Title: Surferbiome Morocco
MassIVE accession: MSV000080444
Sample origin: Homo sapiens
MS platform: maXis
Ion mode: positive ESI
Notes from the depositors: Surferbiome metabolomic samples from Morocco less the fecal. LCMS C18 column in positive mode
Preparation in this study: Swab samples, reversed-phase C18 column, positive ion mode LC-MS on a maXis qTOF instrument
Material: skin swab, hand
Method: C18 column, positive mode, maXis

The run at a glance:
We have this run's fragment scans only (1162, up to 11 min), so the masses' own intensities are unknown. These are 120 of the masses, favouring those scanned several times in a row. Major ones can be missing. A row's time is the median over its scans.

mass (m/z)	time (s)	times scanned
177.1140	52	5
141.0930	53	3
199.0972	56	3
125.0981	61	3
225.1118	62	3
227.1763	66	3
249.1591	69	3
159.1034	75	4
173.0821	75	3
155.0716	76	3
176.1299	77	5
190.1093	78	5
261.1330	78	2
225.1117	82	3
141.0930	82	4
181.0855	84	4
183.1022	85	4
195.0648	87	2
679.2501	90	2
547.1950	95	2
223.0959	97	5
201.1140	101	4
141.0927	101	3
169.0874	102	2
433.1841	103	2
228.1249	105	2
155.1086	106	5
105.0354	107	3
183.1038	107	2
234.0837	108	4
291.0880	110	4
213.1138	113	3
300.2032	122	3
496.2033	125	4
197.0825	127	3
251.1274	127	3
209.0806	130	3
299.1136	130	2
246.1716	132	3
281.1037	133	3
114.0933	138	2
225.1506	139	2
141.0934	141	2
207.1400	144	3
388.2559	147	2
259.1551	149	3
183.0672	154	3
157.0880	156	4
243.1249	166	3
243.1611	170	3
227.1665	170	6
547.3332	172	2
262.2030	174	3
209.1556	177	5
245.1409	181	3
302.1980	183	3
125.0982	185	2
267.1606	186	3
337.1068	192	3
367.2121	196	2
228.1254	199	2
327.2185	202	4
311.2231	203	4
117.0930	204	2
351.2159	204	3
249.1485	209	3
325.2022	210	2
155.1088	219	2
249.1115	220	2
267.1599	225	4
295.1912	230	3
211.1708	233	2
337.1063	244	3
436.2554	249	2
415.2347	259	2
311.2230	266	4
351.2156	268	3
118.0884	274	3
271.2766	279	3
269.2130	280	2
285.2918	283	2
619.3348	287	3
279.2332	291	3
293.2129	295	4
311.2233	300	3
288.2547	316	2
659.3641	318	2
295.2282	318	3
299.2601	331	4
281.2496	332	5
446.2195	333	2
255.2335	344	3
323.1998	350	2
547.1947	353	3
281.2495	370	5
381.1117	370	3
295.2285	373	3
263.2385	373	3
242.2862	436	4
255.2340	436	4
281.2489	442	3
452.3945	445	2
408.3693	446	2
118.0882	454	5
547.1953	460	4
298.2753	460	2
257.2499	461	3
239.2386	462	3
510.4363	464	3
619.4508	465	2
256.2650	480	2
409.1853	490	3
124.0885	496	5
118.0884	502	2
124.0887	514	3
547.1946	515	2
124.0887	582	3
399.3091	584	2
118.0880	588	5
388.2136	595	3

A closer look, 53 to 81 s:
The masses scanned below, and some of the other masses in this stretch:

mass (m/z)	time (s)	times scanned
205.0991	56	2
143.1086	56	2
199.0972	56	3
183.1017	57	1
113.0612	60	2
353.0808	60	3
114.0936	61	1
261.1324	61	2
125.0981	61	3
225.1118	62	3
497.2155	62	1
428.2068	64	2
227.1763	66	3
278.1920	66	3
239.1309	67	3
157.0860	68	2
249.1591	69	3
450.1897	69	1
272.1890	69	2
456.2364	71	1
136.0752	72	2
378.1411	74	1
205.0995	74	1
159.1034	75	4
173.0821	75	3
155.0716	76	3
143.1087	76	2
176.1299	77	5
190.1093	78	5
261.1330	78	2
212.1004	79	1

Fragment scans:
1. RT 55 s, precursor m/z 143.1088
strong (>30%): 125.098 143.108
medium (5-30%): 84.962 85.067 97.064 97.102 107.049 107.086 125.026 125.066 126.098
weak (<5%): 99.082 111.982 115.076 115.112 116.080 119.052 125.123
Composition C8H15O2+; not identified further. (p = 0.97).
Structure candidates for C8H14O2 [M+H]+, most likely first:
CCCC1CCCC(=O)O1, p=9%
4,6-dimethyloxepan-2-one, CC1COC(=O)CC(C)C1, p=6%
4,7-dimethyloxepan-2-one, CC1CCC(C)OC(=O)C1, p=3%
something else, p=82%

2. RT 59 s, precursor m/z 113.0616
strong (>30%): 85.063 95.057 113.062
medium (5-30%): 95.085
Ion formula probably C6H9O2+. This scan alone may not settle the call.

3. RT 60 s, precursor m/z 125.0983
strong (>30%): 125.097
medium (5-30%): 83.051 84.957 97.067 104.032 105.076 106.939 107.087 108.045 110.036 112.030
Precursor loses H2O to 107.087, C2H4 to 97.067, C3H6 to 83.051. Composition C8H13O+; not identified further. This scan alone may not settle the call.

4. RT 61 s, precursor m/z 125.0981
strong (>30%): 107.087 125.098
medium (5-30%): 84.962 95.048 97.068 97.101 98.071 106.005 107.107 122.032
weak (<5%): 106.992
Precursor loses H2O to 107.087. Composition C8H13O+; not identified further. This scan alone may not settle the call.

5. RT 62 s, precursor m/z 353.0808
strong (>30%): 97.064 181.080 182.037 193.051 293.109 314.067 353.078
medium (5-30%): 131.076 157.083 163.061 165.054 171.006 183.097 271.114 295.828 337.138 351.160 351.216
Formula: undetermined. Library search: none.

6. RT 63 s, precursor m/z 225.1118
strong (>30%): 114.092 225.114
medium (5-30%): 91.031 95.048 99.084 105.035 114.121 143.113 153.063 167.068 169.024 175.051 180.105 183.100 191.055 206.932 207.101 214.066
Precursor loses H2O to 207.101, C2H2O to 183.100. Formula: undetermined. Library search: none.

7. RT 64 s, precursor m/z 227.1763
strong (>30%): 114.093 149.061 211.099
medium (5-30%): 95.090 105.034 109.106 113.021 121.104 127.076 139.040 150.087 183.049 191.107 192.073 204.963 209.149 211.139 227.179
Composition C12H23N2O2+; not identified further. This scan alone may not settle the call.

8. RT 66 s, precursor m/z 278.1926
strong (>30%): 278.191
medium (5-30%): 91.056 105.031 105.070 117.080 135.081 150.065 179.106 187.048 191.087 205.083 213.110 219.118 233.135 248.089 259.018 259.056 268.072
Precursor loses C2H7N to 233.135, C3H9N to 219.118. Ion formula probably C20H24N+. This scan alone may not settle the call. Much of the strong signal is not assigned to this ion.

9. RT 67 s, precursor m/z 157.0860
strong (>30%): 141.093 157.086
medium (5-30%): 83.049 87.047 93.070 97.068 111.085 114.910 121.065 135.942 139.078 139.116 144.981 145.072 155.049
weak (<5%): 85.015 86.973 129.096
Precursor loses 2 H2O to 121.065, CH2O2 + H2O to 93.070. Peaks explained: 139.078 C8H11O2+, 121.065 C8H9O+, 93.070 C7H9+, 83.049 C5H7O+. Ion formula probably C8H13O3+.

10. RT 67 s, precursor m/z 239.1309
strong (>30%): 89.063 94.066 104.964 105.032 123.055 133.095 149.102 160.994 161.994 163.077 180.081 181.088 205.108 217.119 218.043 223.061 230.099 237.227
Ion formula probably C13H19O4+. This scan alone may not settle the call. Much of the strong signal is not assigned to this ion.

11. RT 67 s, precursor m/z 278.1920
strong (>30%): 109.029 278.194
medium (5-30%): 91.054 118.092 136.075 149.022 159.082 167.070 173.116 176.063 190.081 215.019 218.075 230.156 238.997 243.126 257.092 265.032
Ion formula probably C20H24N+. This scan alone may not settle the call. Much of the strong signal is not assigned to this ion.

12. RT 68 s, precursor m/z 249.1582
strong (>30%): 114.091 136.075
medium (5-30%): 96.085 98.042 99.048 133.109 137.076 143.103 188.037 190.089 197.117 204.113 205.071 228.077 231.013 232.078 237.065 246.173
Ion formula probably C12H22N2NaO2+. This ion alone may not settle the call.

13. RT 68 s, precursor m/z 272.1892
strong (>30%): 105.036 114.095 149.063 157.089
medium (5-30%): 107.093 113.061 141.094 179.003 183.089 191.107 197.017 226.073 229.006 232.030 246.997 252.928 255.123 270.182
Small ions: 141.094 C8H13O2+. Formula: undetermined. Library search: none.

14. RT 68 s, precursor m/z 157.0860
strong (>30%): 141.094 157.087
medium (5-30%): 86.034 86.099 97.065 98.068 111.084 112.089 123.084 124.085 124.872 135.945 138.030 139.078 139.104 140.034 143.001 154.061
Precursor loses C2H4O2 to 97.065. Assigned ions: 139.078 C8H11O2+, 97.065 C6H9O+. Ion formula probably C8H13O3+.

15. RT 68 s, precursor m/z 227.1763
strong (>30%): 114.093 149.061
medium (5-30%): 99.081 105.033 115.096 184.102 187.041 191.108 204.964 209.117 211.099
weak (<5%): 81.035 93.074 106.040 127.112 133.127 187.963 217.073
Composition C12H23N2O2+; not identified further. This scan alone may not settle the call. (p = 0.93)

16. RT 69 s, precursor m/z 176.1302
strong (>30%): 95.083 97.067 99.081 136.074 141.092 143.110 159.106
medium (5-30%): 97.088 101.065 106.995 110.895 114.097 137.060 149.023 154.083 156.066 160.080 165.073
Precursor loses H2O + NH3 to 141.092. Ion C8H18NO3+, likely [M+H]+ of C8H17NO3; structure open. Much of the strong signal is not assigned to this ion.

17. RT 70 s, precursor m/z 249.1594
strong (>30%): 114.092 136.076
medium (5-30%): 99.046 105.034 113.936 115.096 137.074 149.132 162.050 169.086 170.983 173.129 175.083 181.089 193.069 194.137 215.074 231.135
Ion formula probably C12H22N2NaO2+. This ion alone may not settle the call. (p = 0.90)

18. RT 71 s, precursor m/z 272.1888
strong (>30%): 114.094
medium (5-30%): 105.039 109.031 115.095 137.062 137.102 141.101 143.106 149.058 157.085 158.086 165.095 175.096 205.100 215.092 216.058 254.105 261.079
Small ions: 114.094 C6H12NO+. Formula candidates: C14H26NO4+ 0.09. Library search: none.

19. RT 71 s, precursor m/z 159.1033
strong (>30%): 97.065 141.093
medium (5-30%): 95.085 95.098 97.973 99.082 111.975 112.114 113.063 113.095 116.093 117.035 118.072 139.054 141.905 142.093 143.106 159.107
Elutes with scan 16, and the two masses fit one molecule, C8H17NO3, as [M+H]+ there and [M+H-NH3]+ here. That would make the ion C8H15O3+.

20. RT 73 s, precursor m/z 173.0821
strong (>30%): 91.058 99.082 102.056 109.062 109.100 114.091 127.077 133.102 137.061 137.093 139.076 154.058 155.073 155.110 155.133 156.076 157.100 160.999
Precursor loses H2O to 155.073, 2 H2O to 137.061, CH2O2 to 127.077, C2H2O3 to 99.082. Ion C8H13O4+, likely [M+H]+ of C8H12O4; structure open. Much of the strong signal is not assigned to this ion.

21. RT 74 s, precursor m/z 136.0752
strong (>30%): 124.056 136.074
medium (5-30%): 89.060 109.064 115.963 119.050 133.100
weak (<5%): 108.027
Precursor loses HCN to 109.064. Small ions: 89.060 C4H9O2+. Formula: undetermined. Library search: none.

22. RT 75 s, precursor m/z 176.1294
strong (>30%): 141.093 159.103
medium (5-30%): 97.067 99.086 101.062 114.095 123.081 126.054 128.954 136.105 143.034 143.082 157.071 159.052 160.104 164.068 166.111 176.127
Composition C8H18NO3+; not identified further. (p = 0.98)

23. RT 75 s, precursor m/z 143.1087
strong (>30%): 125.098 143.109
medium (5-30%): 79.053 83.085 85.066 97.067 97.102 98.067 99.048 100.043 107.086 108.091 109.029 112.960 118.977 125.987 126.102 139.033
Composition C8H15O2+; not identified further. (p = 0.98).
Structure candidates for C8H14O2 [M+H]+, most likely first:
CCCC1CCCC(=O)O1, p=22%
gamma-Octanolactone, CCCCC1CCC(=O)O1, p=8%
4,5,6-trimethyloxan-2-one, CC1CC(=O)OC(C)C1C, p=4%
something else, p=66%

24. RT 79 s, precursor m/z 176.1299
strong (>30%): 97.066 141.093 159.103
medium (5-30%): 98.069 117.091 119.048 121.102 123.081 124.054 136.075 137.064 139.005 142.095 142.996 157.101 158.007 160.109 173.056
Composition C8H18NO3+; not identified further. (p = 0.98)

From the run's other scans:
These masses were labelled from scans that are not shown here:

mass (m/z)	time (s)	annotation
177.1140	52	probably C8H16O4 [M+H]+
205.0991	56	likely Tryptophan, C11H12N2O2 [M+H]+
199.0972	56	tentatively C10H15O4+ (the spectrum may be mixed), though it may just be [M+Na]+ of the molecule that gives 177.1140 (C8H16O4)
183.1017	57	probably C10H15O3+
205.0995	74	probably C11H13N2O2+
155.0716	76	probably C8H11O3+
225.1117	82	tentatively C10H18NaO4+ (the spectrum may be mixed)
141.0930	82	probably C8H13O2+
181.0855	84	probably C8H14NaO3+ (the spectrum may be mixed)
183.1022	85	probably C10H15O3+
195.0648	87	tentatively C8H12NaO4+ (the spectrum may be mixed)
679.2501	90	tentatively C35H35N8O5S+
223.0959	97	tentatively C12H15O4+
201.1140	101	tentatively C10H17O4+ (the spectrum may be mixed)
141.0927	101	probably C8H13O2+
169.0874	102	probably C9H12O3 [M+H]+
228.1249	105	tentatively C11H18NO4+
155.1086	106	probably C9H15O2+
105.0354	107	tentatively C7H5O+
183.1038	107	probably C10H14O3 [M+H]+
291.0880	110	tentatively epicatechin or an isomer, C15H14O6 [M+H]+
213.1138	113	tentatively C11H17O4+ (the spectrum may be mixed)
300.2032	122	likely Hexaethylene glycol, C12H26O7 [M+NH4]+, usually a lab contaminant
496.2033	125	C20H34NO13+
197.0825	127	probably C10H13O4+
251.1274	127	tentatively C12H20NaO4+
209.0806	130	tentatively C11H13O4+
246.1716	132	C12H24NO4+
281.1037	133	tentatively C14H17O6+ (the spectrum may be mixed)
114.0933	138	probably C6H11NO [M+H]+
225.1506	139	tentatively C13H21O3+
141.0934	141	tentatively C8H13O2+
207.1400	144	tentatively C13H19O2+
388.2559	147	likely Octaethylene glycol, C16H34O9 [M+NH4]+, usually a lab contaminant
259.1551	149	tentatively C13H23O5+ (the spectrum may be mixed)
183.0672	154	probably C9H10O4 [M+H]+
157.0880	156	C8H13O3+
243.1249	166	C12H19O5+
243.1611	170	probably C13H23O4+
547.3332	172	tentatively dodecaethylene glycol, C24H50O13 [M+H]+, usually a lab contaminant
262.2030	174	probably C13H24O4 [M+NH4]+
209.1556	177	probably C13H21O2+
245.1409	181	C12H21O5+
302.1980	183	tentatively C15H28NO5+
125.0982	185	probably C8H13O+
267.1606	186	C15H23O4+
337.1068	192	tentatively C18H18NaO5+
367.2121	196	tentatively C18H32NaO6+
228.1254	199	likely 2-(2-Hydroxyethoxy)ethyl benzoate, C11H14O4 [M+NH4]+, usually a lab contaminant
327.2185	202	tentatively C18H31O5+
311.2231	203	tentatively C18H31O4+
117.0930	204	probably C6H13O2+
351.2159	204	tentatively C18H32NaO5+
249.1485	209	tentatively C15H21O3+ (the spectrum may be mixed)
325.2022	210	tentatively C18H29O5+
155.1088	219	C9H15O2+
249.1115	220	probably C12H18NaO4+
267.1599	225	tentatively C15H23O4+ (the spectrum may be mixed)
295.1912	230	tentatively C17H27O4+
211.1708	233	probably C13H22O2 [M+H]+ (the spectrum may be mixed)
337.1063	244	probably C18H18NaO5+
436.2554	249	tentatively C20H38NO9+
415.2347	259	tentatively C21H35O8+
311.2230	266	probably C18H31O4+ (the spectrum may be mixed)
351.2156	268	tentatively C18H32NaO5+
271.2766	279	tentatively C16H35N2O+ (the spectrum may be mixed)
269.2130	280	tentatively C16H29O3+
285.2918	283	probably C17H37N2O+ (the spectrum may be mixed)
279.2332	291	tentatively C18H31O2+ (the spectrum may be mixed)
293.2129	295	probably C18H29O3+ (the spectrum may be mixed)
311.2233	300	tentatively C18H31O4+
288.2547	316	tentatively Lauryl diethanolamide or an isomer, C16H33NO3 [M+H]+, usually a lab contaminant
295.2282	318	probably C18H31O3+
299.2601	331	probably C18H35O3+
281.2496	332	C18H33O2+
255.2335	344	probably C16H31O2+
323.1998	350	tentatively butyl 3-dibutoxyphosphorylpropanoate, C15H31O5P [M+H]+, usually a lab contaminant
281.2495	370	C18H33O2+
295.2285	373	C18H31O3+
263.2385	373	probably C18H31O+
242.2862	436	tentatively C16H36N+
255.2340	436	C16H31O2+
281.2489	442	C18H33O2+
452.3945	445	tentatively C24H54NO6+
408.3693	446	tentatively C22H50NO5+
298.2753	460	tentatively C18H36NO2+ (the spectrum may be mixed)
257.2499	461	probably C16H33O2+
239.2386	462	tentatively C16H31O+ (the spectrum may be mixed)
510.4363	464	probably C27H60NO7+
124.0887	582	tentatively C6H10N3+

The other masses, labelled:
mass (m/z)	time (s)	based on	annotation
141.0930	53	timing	probably [M+H-2H2O]+ of the molecule that gives 177.1140 (C8H16O4)
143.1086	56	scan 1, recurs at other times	C8H15O2+ (perhaps background, or a peak's tail)
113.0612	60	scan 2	tentatively C6H9O2+
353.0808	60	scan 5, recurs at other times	unknown (perhaps background, or a peak's tail)
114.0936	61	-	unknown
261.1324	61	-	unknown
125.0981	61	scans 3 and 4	probably C8H13O+
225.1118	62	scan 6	unknown
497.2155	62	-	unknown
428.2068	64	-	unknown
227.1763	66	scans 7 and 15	probably C12H23N2O2+
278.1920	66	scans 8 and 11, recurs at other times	tentatively C20H24N+ (the spectrum may be mixed) (perhaps background, or a peak's tail)
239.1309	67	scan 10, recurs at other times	tentatively C13H19O4+ (the spectrum may be mixed) (perhaps background, or a peak's tail)
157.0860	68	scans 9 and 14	tentatively C8H13O3+
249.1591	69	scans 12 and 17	tentatively C12H22N2NaO2+
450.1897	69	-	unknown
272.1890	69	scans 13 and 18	unknown
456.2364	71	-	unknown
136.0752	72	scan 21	unknown
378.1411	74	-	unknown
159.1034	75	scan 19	probably C8H14O3 [M+H]+
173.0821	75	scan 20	probably C8H12O4 [M+H]+ (the spectrum may be mixed)
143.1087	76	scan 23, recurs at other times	C8H15O2+ (perhaps background, or a peak's tail)
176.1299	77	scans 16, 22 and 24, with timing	probably [M+NH4]+ of the molecule that gives 159.1034 (C8H14O3)
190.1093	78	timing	probably [M+NH4]+ of the molecule that gives 173.0821 (C8H12O4)
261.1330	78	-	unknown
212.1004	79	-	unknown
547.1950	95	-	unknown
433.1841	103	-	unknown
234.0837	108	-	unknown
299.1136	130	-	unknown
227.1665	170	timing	probably [M+H-H2O]+ of the molecule that gives 262.2030 (C13H24O4)
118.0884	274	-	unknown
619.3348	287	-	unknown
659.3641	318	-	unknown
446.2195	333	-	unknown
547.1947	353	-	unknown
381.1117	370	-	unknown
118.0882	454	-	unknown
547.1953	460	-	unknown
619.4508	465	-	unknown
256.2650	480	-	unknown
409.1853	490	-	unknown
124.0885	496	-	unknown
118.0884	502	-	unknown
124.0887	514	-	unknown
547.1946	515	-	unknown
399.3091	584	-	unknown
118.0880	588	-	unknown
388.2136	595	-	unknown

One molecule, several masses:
- At 52 s, 2 masses probably come from one molecule, C8H16O4: 177.1140 [M+H]+ and 141.0930 [M+H-2H2O]+.
- At 75 s, 2 masses probably come from one molecule, C8H14O3: 159.1034 [M+H]+ and 176.1299 [M+NH4]+.
- At 75 s, 2 masses probably come from one molecule, C8H12O4: 173.0821 [M+H]+ and 190.1093 [M+NH4]+.
- At 174 s, 2 masses probably come from one molecule, C13H24O4: 262.2030 [M+NH4]+ and 227.1665 [M+H-H2O]+.